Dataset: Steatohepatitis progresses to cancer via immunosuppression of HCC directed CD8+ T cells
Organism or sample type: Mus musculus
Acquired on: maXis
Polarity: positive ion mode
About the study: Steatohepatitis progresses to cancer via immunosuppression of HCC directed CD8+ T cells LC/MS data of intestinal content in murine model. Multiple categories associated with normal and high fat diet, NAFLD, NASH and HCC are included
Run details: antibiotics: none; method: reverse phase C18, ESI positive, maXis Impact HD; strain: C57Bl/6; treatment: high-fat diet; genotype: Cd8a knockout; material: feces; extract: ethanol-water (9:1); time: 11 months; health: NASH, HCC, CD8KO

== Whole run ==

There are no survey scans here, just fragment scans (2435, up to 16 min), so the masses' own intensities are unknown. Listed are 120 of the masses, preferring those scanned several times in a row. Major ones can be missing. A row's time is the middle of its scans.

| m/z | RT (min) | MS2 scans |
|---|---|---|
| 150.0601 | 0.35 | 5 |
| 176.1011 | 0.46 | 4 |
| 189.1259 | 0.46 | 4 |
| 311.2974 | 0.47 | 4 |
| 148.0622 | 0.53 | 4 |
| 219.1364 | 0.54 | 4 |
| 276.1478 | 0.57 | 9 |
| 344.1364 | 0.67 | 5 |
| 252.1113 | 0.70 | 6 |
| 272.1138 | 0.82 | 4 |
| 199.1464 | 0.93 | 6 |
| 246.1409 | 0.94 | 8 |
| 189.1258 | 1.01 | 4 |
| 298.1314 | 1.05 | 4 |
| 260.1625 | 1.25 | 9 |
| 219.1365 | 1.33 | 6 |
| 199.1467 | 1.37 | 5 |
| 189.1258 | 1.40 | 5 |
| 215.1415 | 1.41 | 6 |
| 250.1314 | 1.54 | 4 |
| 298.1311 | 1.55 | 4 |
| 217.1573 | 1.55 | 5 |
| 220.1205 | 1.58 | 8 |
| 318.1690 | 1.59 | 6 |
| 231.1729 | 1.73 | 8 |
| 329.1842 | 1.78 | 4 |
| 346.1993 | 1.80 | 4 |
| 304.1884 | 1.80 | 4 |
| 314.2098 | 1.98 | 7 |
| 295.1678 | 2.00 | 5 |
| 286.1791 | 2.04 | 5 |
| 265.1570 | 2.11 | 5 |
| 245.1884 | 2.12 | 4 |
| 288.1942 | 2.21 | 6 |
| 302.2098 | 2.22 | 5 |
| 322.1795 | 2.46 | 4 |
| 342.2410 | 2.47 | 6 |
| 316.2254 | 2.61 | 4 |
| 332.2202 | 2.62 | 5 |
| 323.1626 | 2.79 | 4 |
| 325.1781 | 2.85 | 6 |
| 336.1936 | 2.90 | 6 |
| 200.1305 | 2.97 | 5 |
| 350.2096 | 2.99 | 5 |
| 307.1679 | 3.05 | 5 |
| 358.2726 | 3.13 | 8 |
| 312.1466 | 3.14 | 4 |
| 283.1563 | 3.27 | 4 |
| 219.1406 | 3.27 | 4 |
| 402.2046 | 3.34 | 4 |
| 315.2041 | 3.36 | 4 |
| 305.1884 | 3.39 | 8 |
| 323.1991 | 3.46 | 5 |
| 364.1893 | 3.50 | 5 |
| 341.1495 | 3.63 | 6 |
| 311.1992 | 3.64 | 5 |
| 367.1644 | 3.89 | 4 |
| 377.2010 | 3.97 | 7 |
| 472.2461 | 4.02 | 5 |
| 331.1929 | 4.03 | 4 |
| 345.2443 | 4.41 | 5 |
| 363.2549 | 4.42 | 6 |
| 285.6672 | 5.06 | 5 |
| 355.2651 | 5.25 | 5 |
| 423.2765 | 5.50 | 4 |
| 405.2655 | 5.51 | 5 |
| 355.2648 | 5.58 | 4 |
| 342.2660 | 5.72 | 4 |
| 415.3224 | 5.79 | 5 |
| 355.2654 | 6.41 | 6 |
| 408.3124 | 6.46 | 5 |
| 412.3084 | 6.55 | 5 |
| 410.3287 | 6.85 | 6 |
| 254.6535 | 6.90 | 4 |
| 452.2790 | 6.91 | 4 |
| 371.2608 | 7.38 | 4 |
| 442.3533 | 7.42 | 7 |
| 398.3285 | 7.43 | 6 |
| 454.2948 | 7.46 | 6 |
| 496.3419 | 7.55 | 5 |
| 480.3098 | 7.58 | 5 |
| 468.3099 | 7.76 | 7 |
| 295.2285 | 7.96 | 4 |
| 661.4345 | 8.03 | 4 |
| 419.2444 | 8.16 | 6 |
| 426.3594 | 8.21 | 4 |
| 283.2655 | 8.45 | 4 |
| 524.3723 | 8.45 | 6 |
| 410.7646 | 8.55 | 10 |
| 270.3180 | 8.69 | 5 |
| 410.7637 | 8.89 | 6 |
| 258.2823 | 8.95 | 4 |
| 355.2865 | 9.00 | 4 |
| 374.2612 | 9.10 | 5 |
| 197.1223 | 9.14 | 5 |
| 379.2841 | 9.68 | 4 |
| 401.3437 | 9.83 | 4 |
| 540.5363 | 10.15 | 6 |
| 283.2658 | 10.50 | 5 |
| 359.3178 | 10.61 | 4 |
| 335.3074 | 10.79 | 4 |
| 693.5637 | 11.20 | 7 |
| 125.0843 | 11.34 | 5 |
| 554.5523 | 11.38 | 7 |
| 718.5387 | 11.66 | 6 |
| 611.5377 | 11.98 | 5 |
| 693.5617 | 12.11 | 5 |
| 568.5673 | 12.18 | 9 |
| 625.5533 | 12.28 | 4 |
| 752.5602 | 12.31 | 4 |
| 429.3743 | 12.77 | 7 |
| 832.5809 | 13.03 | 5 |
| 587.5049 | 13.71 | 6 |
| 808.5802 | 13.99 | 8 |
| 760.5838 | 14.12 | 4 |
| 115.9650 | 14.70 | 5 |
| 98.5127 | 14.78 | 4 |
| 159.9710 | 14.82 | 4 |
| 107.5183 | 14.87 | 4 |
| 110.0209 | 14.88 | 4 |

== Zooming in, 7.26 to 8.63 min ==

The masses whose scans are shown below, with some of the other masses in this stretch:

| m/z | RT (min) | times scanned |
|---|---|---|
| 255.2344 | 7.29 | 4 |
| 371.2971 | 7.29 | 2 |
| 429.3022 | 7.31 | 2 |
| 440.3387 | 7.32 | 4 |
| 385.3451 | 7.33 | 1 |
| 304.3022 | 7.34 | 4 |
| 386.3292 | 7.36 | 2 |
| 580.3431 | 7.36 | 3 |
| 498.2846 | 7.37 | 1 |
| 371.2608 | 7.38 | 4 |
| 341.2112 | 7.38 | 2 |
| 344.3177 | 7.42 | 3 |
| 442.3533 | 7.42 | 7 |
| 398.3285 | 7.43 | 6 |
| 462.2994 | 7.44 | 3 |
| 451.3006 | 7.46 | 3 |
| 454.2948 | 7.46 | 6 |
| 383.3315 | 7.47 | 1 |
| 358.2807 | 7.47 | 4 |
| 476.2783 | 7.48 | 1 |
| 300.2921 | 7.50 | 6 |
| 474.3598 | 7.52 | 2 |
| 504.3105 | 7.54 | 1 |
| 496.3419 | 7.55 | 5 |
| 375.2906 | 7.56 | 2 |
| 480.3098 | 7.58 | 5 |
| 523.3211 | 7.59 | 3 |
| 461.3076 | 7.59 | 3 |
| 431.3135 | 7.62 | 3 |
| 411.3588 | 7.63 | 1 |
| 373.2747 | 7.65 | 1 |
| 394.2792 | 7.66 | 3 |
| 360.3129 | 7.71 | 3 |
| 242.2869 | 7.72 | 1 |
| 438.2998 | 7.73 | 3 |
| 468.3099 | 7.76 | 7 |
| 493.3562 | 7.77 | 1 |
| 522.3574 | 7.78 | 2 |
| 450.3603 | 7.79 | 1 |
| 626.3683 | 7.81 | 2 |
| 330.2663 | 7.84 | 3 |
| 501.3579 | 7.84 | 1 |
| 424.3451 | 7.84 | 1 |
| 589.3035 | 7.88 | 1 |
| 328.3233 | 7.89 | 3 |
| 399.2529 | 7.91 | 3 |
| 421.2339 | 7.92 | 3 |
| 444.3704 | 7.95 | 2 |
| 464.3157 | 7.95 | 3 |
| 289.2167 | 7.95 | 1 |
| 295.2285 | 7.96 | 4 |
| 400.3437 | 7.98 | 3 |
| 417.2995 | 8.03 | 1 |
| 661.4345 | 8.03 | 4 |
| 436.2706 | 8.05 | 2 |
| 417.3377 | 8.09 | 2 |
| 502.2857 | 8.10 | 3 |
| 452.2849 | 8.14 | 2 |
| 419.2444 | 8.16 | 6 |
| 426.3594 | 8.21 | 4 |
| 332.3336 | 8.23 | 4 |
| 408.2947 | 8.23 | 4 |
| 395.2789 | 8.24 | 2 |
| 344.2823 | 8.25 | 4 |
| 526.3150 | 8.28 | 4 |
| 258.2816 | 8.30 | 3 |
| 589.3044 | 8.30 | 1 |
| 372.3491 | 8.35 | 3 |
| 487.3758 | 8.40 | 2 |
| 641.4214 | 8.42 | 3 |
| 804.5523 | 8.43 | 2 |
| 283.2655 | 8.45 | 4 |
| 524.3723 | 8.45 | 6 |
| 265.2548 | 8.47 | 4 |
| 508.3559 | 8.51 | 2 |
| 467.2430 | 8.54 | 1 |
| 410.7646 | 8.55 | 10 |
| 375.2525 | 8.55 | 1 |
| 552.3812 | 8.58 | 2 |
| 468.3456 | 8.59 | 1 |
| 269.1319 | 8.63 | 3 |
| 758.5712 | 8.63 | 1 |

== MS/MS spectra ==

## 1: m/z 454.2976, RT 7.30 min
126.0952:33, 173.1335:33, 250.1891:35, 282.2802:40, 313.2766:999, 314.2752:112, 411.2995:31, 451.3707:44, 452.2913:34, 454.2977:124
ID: The ion is C21H45NO7P+. Likely class: Glycerophospholipids. This scan alone may not settle the call.
Annotated peaks: 454.2977: C21H45NO7P+ precursor; 313.2766: C19H37O3+ (loss of C2H8NO4P); 282.2802: C18H36NO+ (loss of C3H9O6P)

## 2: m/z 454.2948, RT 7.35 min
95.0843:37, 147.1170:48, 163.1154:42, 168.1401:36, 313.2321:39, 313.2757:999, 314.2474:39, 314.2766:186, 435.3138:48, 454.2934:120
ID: Ion formula probably C21H45NO7P+. Likely class: Glycerophospholipids.
Annotated peaks: 454.2934: C21H45NO7P+ precursor; 313.2757: C19H37O3+ (loss of C2H8NO4P); 147.1170: C11H15+

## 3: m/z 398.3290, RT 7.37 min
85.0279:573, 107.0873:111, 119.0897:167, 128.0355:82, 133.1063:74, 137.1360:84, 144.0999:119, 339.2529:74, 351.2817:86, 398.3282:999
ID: The ion is C23H44NO4+. This scan alone may not settle the call.
Annotated peaks: 398.3282: C23H44NO4+ precursor; 339.2529: C20H35O4+ (loss of C3H9N); 128.0355: C5H6NO3+; 107.0873: C8H11+; 85.0279: C4H5O2+

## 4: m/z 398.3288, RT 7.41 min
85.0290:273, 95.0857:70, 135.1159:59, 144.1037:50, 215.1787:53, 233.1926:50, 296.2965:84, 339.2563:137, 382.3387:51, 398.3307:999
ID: The ion is C23H44NO4+. This scan alone may not settle the call.

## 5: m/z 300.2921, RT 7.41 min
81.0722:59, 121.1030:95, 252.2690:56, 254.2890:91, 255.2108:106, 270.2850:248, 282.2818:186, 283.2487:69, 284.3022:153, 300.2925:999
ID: Ion formula probably C18H38NO2+.

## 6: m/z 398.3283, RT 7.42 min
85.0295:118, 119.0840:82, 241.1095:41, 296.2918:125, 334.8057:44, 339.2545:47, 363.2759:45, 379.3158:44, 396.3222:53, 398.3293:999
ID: The ion is C23H44NO4+. This scan alone may not settle the call.

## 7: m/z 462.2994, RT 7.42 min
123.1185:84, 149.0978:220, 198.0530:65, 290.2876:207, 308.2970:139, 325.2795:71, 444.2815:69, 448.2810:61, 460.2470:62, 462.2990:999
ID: Tentatively the lipid LPE O-18:3 (C23H44NO6P, [M+H]+). This scan alone may not settle the call.
Annotated peaks: 462.2990: C23H45NO6P+ precursor; 448.2810: C22H43NO6P+ (loss of CH2); 325.2795: C20H37O3+ (loss of C3H8NO3P); 308.2970: C20H38NO+ (loss of C3H7O5P); 290.2876: C20H36N+ (loss of C3H9O6P); 198.0530: C5H13NO5P+; 149.0978: C10H13O+; 123.1185: C9H15+

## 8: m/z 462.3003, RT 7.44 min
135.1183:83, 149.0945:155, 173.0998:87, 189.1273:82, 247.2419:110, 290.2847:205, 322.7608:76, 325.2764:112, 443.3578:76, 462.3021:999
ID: Ion formula probably C23H45NO6P+. This scan alone may not settle the call.

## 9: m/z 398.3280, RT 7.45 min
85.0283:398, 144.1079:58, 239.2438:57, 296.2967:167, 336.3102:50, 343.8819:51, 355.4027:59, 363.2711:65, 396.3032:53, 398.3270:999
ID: Ion formula probably C23H44NO4+.

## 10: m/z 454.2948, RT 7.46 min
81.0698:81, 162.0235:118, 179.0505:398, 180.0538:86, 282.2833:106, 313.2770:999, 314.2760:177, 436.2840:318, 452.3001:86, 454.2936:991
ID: Tentatively the lipid LPE 16:0 (C21H44NO7P, [M+H]+).
Annotated peaks: 454.2936: C21H45NO7P+ precursor; 436.2840: C21H43NO6P+ (loss of H2O); 313.2770: C19H37O3+ (loss of C2H8NO4P); 282.2833: C18H36NO+ (loss of C3H9O6P); 81.0698: C6H9+

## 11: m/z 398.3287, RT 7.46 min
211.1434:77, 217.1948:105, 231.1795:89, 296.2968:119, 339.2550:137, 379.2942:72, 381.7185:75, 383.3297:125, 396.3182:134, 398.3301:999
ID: The ion is C23H44NO4+. This scan alone may not settle the call.

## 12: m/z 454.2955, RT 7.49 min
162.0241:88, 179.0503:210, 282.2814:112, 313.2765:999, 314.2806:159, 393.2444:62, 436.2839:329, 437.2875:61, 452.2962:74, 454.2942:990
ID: Tentatively the lipid LPE 16:0 (C21H44NO7P, [M+H]+).
Annotated peaks: 454.2942: C21H45NO7P+ precursor; 436.2839: C21H43NO6P+ (loss of H2O); 393.2444: C19H38O6P+ (loss of C2H7NO); 313.2765: C19H37O3+ (loss of C2H8NO4P); 282.2814: C18H36NO+ (loss of C3H9O6P)

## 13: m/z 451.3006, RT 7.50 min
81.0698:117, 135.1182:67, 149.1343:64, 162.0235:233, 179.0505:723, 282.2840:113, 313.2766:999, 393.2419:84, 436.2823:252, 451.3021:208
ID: Ion formula probably C25H43N2O3S+. This scan alone may not settle the call.
Annotated peaks: 451.3021: C25H43N2O3S+ precursor; 313.2766: C19H37O3+ (loss of C6H6N2S); 282.2840: C18H36NO+ (loss of C7H7NO2S); 162.0235: C5H8NO3S+; 149.1343: C11H17+; 135.1182: C10H15+; 81.0698: C6H9+

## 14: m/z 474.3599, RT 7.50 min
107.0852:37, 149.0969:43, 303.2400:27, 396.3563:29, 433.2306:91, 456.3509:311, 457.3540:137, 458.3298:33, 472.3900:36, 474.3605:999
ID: Ion formula probably C29H48NO4+.
Annotated peaks: 474.3605: C29H48NO4+ precursor; 458.3298: C28H44NO4+ (loss of CH4); 456.3509: C29H46NO3+ (loss of H2O); 149.0969: C10H13O+; 107.0852: C8H11+

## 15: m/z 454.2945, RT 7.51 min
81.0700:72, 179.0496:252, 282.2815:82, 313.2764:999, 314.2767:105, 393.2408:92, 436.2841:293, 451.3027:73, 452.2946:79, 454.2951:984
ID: Tentatively the lipid LPE 16:0 (C21H44NO7P, [M+H]+).
Annotated peaks: 454.2951: C21H45NO7P+ precursor; 436.2841: C21H43NO6P+ (loss of H2O); 393.2408: C19H38O6P+ (loss of C2H7NO); 313.2764: C19H37O3+ (loss of C2H8NO4P); 282.2815: C18H36NO+ (loss of C3H9O6P); 81.0700: C6H9+

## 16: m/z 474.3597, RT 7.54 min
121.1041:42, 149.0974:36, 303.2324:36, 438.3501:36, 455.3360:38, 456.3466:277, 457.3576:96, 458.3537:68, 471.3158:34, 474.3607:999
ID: Ion formula probably C29H48NO4+.
Annotated peaks: 474.3607: C29H48NO4+ precursor; 456.3466: C29H46NO3+ (loss of H2O); 303.2324: C20H31O2+ (loss of C9H17NO2); 149.0974: C10H13O+

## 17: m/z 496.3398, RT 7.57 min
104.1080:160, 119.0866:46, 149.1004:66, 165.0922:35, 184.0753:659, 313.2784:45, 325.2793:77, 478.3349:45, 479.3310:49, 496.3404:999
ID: The ion is C24H51NO7P+. Likely class: Glycerophospholipids.
Annotated peaks: 496.3404: C24H51NO7P+ precursor; 478.3349: C24H49NO6P+ (loss of H2O); 313.2784: C19H37O3+ (loss of C5H14NO4P); 165.0922: C10H13O2+; 119.0866: C9H11+; 104.1080: C5H14NO+

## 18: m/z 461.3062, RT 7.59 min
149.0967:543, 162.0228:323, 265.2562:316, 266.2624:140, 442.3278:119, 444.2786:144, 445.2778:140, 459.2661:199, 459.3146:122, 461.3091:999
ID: Ion formula probably C29H42NaO3+. Another ion of the same compound would help confirm this.

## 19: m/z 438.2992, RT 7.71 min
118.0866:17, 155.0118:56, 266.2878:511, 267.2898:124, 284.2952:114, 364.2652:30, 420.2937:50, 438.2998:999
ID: Likely formula C21H44NO6P ([M+H]+, ion C21H45NO6P+). Likely class: Glycerophospholipids.
Annotated peaks: 438.2998: C21H45NO6P+ precursor; 420.2937: C21H43NO5P+ (loss of H2O); 364.2652: C18H39NO4P+ (loss of C3H6O2); 284.2952: C18H38NO+ (loss of C3H7O5P); 266.2878: C18H36N+ (loss of C3H9O6P); 155.0118: C3H8O5P+

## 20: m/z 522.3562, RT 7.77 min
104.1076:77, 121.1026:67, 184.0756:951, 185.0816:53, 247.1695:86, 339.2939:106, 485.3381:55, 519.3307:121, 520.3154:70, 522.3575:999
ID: The ion is C26H53NO7P+. Likely class: Glycerophospholipids.
Annotated peaks: 522.3575: C26H53NO7P+ precursor; 339.2939: C21H39O3+ (loss of C5H14NO4P); 247.1695: C16H23O2+; 121.1026: C9H13+; 104.1076: C5H14NO+

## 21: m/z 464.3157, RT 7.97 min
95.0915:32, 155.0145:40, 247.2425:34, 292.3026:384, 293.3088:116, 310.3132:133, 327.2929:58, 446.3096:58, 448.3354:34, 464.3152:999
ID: Likely formula C23H46NO6P ([M+H]+, ion C23H47NO6P+). Likely class: Glycerophospholipids.
Structure candidates for C23H46NO6P [M+H]+, most likely first: CCCCCC=CCC=CCCCCCCCCNCCOP(=O)(O)OCC(O)CO (in silico) 14%; something else 86%
Annotated peaks: 464.3152: C23H47NO6P+ precursor; 446.3096: C23H45NO5P+ (loss of H2O); 327.2929: C20H39O3+ (loss of C3H8NO3P); 310.3132: C20H40NO+ (loss of C3H7O5P); 292.3026: C20H38N+ (loss of C3H9O6P); 247.2425: C18H31+

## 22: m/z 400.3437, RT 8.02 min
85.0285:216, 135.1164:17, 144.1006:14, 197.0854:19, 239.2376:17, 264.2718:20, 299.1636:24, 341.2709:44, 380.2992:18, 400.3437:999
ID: The ion is C23H46NO4+. Likely class: Fatty Acyls.
Annotated peaks: 400.3437: C23H46NO4+ precursor; 341.2709: C20H37O4+ (loss of C3H9N); 264.2718: C18H34N+ (loss of C5H12O4); 239.2376: C16H31O+ (loss of C7H15NO3); 135.1164: C10H15+; 85.0285: C4H5O2+

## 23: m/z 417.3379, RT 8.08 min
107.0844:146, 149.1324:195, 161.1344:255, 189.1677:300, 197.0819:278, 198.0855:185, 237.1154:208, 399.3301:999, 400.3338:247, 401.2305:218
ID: The ion is C27H45O3+.
Structure candidates for C27H44O3 [M+H]+, most likely first: Calcitriol, C=C1C(=CC=C2CCCC3(C)C2CCC3C(C)CCCC(C)(C)O)CC(O)CC1O 21%; 3-hydroxy-5-cholestenoic acid, CC(CCCC(C)C1CCC2C3CC=C4CC(O)CCC4(C)C3CCC12C)C(=O)O 14%; Secalciferol, C=C1CCC(O)CC1=CC=C1CCCC2(C)C1CCC2C(C)CCC(O)C(C)(C)O 11%; something else 54%
Annotated peaks: 399.3301: C27H43O2+ (loss of H2O); 161.1344: C12H17+; 149.1324: C11H17+

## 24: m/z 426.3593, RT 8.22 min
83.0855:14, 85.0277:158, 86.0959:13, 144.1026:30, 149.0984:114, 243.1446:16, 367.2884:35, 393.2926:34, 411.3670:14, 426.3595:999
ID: The ion is C25H48NO4+. Likely class: Fatty Acyls.
Annotated peaks: 426.3595: C25H48NO4+ precursor; 367.2884: C22H39O4+ (loss of C3H9N); 149.0984: C10H13O+; 144.1026: C7H14NO2+; 86.0959: C5H12N+; 85.0277: C4H5O2+; 83.0855: C6H11+

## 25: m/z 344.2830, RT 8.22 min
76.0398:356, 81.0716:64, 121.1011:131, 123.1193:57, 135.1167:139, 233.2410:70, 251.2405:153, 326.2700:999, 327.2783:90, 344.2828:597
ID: The ion is C19H38NO4+.
Annotated peaks: 344.2828: C19H38NO4+ precursor; 326.2700: C19H36NO3+ (loss of H2O); 251.2405: C17H31O+ (loss of C2H7NO3); 135.1167: C10H15+; 123.1193: C9H15+; 121.1011: C9H13+; 81.0716: C6H9+; 76.0398: C2H6NO2+

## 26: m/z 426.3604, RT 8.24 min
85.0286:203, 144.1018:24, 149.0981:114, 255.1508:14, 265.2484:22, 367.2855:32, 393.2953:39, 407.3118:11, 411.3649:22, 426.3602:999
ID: The ion is C25H48NO4+. Likely class: Fatty Acyls.
Annotated peaks: 426.3602: C25H48NO4+ precursor; 367.2855: C22H39O4+ (loss of C3H9N); 149.0981: C10H13O+; 144.1018: C7H14NO2+; 85.0286: C4H5O2+

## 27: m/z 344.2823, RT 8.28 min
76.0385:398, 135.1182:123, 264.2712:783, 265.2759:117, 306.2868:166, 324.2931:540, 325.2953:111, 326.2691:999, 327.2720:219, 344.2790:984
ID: The ion is C19H38NO4+.
Annotated peaks: 344.2790: C19H38NO4+ precursor; 326.2691: C19H36NO3+ (loss of H2O); 264.2712: C18H34N+ (loss of CH4O4); 135.1182: C10H15+; 76.0385: C2H6NO2+

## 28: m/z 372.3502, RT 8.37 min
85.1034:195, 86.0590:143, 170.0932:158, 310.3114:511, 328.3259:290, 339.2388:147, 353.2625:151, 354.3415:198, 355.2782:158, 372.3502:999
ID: The ion is C22H46NO3+. This scan alone may not settle the call.

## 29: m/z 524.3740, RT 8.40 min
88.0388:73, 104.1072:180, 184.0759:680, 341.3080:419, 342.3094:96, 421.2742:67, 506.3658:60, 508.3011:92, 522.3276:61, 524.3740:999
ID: The ion is C26H55NO7P+. Likely class: Glycerophospholipids.
Annotated peaks: 524.3740: C26H55NO7P+ precursor; 506.3658: C26H53NO6P+ (loss of H2O); 421.2742: C21H42O6P+ (loss of C5H13NO); 341.3080: C21H41O3+ (loss of C5H14NO4P); 104.1072: C5H14NO+; 88.0388: C3H6NO2+

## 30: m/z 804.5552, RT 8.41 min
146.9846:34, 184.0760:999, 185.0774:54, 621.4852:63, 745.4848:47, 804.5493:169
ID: Lipid PC 38:7 (C46H78NO8P, [M+H]+); chains and positions are not fixed.
Annotated peaks: 745.4848: C43H70O8P+ (loss of C3H9N)

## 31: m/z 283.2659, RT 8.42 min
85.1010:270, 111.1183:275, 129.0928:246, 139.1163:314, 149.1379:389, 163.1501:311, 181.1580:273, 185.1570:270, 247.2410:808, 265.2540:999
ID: The ion is C18H35O2+. This scan alone may not settle the call.
Annotated peaks: 265.2540: C18H33O+ (loss of H2O); 185.1570: C11H21O2+ (loss of C7H14); 181.1580: C12H21O+ (loss of C6H14O); 129.0928: C7H13O2+ (loss of C11H22); 111.1183: C8H15+ (loss of C10H20O2); 85.1010: C6H13+ (loss of C12H22O2)

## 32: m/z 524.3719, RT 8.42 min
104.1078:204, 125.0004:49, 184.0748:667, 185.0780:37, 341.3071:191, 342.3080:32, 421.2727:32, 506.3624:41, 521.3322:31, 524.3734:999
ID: The ion is C26H55NO7P+. Likely class: Glycerophospholipids.
Annotated peaks: 524.3734: C26H55NO7P+ precursor; 506.3624: C26H53NO6P+ (loss of H2O); 421.2727: C21H42O6P+ (loss of C5H13NO); 341.3071: C21H41O3+ (loss of C5H14NO4P); 184.0748: C5H15NO4P+; 125.0004: C2H6O4P+; 104.1078: C5H14NO+

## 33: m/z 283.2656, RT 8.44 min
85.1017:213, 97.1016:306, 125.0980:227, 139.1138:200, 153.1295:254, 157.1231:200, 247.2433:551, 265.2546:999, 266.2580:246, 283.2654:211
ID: Likely formula C18H34O2 ([M+H]+, ion C18H35O2+). Likely class: Fatty Acyls.
Annotated peaks: 283.2654: C18H35O2+ precursor; 265.2546: C18H33O+ (loss of H2O); 247.2433: C18H31+ (loss of 2 H2O); 157.1231: C9H17O2+ (loss of C9H18); 153.1295: C10H17O+ (loss of C8H18O); 139.1138: C9H15O+ (loss of C9H20O); 125.0980: C8H13O+ (loss of C10H22O); 97.1016: C7H13+ (loss of C11H22O2); 85.1017: C6H13+ (loss of C12H22O2)

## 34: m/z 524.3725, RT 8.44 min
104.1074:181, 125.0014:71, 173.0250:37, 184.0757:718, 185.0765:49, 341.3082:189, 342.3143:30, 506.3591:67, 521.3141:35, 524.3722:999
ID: The ion is C26H55NO7P+. Likely class: Glycerophospholipids.
Annotated peaks: 524.3722: C26H55NO7P+ precursor; 506.3591: C26H53NO6P+ (loss of H2O); 341.3082: C21H41O3+ (loss of C5H14NO4P); 125.0014: C2H6O4P+; 104.1074: C5H14NO+

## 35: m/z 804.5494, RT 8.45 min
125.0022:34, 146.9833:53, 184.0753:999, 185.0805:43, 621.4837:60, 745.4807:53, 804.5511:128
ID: Probably PC 38:7, C46H78NO8P, as [M+H]+. This scan alone may not settle the call.
Annotated peaks: 804.5511: C46H79NO8P+ precursor; 745.4807: C43H70O8P+ (loss of C3H9N)

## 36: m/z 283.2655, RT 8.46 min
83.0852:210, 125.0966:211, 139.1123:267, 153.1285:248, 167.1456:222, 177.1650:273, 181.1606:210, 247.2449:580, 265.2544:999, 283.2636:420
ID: The ion is C18H35O2+.
Annotated peaks: 283.2636: C18H35O2+ precursor; 265.2544: C18H33O+ (loss of H2O); 247.2449: C18H31+ (loss of 2 H2O); 181.1606: C12H21O+ (loss of C6H14O); 167.1456: C11H19O+ (loss of C7H16O); 153.1285: C10H17O+ (loss of C8H18O); 139.1123: C9H15O+ (loss of C9H20O); 125.0966: C8H13O+ (loss of C10H22O); 83.0852: C6H11+

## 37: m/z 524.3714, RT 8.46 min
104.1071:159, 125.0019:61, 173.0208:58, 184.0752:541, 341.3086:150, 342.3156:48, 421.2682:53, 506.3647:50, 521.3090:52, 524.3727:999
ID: The ion is C26H55NO7P+. Likely class: Glycerophospholipids.
Annotated peaks: 524.3727: C26H55NO7P+ precursor; 506.3647: C26H53NO6P+ (loss of H2O); 341.3086: C21H41O3+ (loss of C5H14NO4P); 173.0208: C3H10O6P+; 125.0019: C2H6O4P+; 104.1071: C5H14NO+

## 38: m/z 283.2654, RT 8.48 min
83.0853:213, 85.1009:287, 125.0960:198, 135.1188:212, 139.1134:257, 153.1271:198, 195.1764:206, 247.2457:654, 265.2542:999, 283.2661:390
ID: Likely formula C18H34O2 ([M+H]+, ion C18H35O2+).
Annotated peaks: 283.2661: C18H35O2+ precursor; 265.2542: C18H33O+ (loss of H2O); 247.2457: C18H31+ (loss of 2 H2O); 195.1764: C13H23O+ (loss of C5H12O); 153.1271: C10H17O+ (loss of C8H18O); 139.1134: C9H15O+ (loss of C9H20O); 135.1188: C10H15+; 125.0960: C8H13O+ (loss of C10H22O); 85.1009: C6H13+ (loss of C12H22O2); 83.0853: C6H11+

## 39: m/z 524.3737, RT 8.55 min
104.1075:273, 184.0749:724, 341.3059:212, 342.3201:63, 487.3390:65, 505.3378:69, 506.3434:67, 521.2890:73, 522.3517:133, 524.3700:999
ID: The ion is C26H55NO7P+. Likely class: Glycerophospholipids.
Annotated peaks: 524.3700: C26H55NO7P+ precursor; 342.3201: C24H40N+; 341.3059: C21H41O3+ (loss of C5H14NO4P); 184.0749: C5H15NO4P+; 104.1075: C5H14NO+

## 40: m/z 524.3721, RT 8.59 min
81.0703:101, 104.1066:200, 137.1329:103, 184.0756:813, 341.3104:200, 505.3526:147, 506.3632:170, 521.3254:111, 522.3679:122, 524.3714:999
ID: The ion is C26H55NO7P+. Likely class: Glycerophospholipids.
Annotated peaks: 524.3714: C26H55NO7P+ precursor; 506.3632: C26H53NO6P+ (loss of H2O); 137.1329: C10H17+; 104.1066: C5H14NO+; 81.0703: C6H9+

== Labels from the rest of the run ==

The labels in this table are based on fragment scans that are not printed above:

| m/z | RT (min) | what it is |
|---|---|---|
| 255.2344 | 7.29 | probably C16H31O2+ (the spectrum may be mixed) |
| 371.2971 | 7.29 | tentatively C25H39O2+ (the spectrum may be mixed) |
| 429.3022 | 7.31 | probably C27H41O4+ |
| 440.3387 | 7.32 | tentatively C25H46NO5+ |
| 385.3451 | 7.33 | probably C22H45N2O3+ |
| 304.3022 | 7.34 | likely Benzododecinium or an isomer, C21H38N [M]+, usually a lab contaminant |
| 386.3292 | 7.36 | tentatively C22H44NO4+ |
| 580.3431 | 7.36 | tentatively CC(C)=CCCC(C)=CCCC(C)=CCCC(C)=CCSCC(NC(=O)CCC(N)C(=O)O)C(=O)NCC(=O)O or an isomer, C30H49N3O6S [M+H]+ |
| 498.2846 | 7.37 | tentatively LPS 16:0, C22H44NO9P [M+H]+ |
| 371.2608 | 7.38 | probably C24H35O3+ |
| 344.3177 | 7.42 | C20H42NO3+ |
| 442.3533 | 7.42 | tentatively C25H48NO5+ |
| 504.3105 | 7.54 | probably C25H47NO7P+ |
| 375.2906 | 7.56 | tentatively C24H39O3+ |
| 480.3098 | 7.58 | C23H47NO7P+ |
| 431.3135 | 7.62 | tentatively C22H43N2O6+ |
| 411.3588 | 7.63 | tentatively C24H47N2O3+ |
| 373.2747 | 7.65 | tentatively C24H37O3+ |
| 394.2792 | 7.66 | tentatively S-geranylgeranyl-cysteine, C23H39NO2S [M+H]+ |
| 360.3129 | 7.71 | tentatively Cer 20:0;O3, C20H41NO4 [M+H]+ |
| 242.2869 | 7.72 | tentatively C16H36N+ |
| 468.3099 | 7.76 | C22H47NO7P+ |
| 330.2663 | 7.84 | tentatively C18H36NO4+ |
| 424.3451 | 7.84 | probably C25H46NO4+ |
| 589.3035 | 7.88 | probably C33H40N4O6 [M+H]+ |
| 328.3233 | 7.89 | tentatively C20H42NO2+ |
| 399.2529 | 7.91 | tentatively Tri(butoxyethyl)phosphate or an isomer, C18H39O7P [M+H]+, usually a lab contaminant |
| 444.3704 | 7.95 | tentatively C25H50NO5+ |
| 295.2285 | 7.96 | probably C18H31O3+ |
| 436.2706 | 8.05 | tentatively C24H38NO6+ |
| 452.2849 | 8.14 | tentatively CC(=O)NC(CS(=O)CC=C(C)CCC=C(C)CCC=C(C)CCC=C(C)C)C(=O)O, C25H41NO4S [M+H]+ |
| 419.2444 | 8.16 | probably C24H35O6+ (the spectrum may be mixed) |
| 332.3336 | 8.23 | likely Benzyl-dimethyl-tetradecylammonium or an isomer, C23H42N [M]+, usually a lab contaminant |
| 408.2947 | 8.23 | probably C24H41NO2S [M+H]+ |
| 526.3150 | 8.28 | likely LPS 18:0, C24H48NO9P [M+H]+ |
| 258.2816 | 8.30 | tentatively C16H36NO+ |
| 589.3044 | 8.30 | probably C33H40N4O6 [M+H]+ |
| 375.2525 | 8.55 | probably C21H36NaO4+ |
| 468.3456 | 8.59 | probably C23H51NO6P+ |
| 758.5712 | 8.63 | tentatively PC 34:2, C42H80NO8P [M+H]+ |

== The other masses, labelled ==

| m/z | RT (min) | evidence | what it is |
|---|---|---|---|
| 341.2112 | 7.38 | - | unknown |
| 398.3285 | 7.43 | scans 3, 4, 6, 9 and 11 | probably C23H44NO4+ |
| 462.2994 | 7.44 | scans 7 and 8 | tentatively LPE O-18:3, C23H44NO6P [M+H]+ |
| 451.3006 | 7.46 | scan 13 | tentatively C25H43N2O3S+ |
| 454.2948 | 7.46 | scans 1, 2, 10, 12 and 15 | tentatively LPE 16:0, C21H44NO7P [M+H]+ |
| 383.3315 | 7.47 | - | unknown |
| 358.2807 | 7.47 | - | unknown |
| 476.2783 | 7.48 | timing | probably [M+Na]+ of the molecule that gives 454.2948 (tentatively LPE 16:0) |
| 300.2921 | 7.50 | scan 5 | tentatively C18H38NO2+ |
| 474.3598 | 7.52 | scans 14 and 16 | tentatively C29H48NO4+ |
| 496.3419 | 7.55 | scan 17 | C24H51NO7P+ |
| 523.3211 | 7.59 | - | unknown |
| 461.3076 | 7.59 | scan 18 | tentatively C29H42NaO3+ |
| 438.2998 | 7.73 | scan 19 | probably C21H44NO6P [M+H]+ |
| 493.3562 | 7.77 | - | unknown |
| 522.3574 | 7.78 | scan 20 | C26H53NO7P+ |
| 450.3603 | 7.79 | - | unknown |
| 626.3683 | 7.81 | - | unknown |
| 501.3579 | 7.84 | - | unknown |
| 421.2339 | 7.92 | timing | probably [M+Na]+ of the molecule that gives 399.2529 (tentatively Tri(butoxyethyl)phosphate or an isomer), usually a lab contaminant |
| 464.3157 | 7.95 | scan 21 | probably C23H46NO6P [M+H]+ |
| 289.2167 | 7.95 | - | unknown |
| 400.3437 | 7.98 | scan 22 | C23H46NO4+ |
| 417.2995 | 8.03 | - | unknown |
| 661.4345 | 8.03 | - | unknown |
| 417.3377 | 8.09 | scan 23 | C27H45O3+ |
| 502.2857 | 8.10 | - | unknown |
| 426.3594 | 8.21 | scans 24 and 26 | C25H48NO4+ |
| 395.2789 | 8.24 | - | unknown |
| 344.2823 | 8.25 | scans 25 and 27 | C19H38NO4+ |
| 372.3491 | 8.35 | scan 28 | probably C22H46NO3+ |
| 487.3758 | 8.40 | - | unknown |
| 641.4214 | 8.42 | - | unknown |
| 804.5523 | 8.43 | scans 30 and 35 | PC 38:7, C46H78NO8P [M+H]+ |
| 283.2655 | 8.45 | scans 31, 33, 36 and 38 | probably C18H34O2 [M+H]+ |
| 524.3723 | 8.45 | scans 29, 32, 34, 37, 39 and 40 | C26H55NO7P+ |
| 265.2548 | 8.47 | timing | probably [M+H-H2O]+ of the molecule that gives 283.2655 (C18H34O2) |
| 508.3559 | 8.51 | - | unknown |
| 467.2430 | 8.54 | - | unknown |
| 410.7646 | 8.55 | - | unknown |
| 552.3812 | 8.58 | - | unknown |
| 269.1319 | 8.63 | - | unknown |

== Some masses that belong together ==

- At 7.46 min, 2 masses probably come from one molecule, tentatively LPE 16:0 (C21H44NO7P): 454.2948 [M+H]+ and 476.2783 [M+Na]+.
- At 7.91 min, 2 masses probably come from one molecule, tentatively Tri(butoxyethyl)phosphate or an isomer (C18H39O7P), usually a lab contaminant: 399.2529 [M+H]+ and 421.2339 [M+Na]+.
- At 8.45 min, 2 masses probably come from one molecule, C18H34O2: 283.2655 [M+H]+ and 265.2548 [M+H-H2O]+.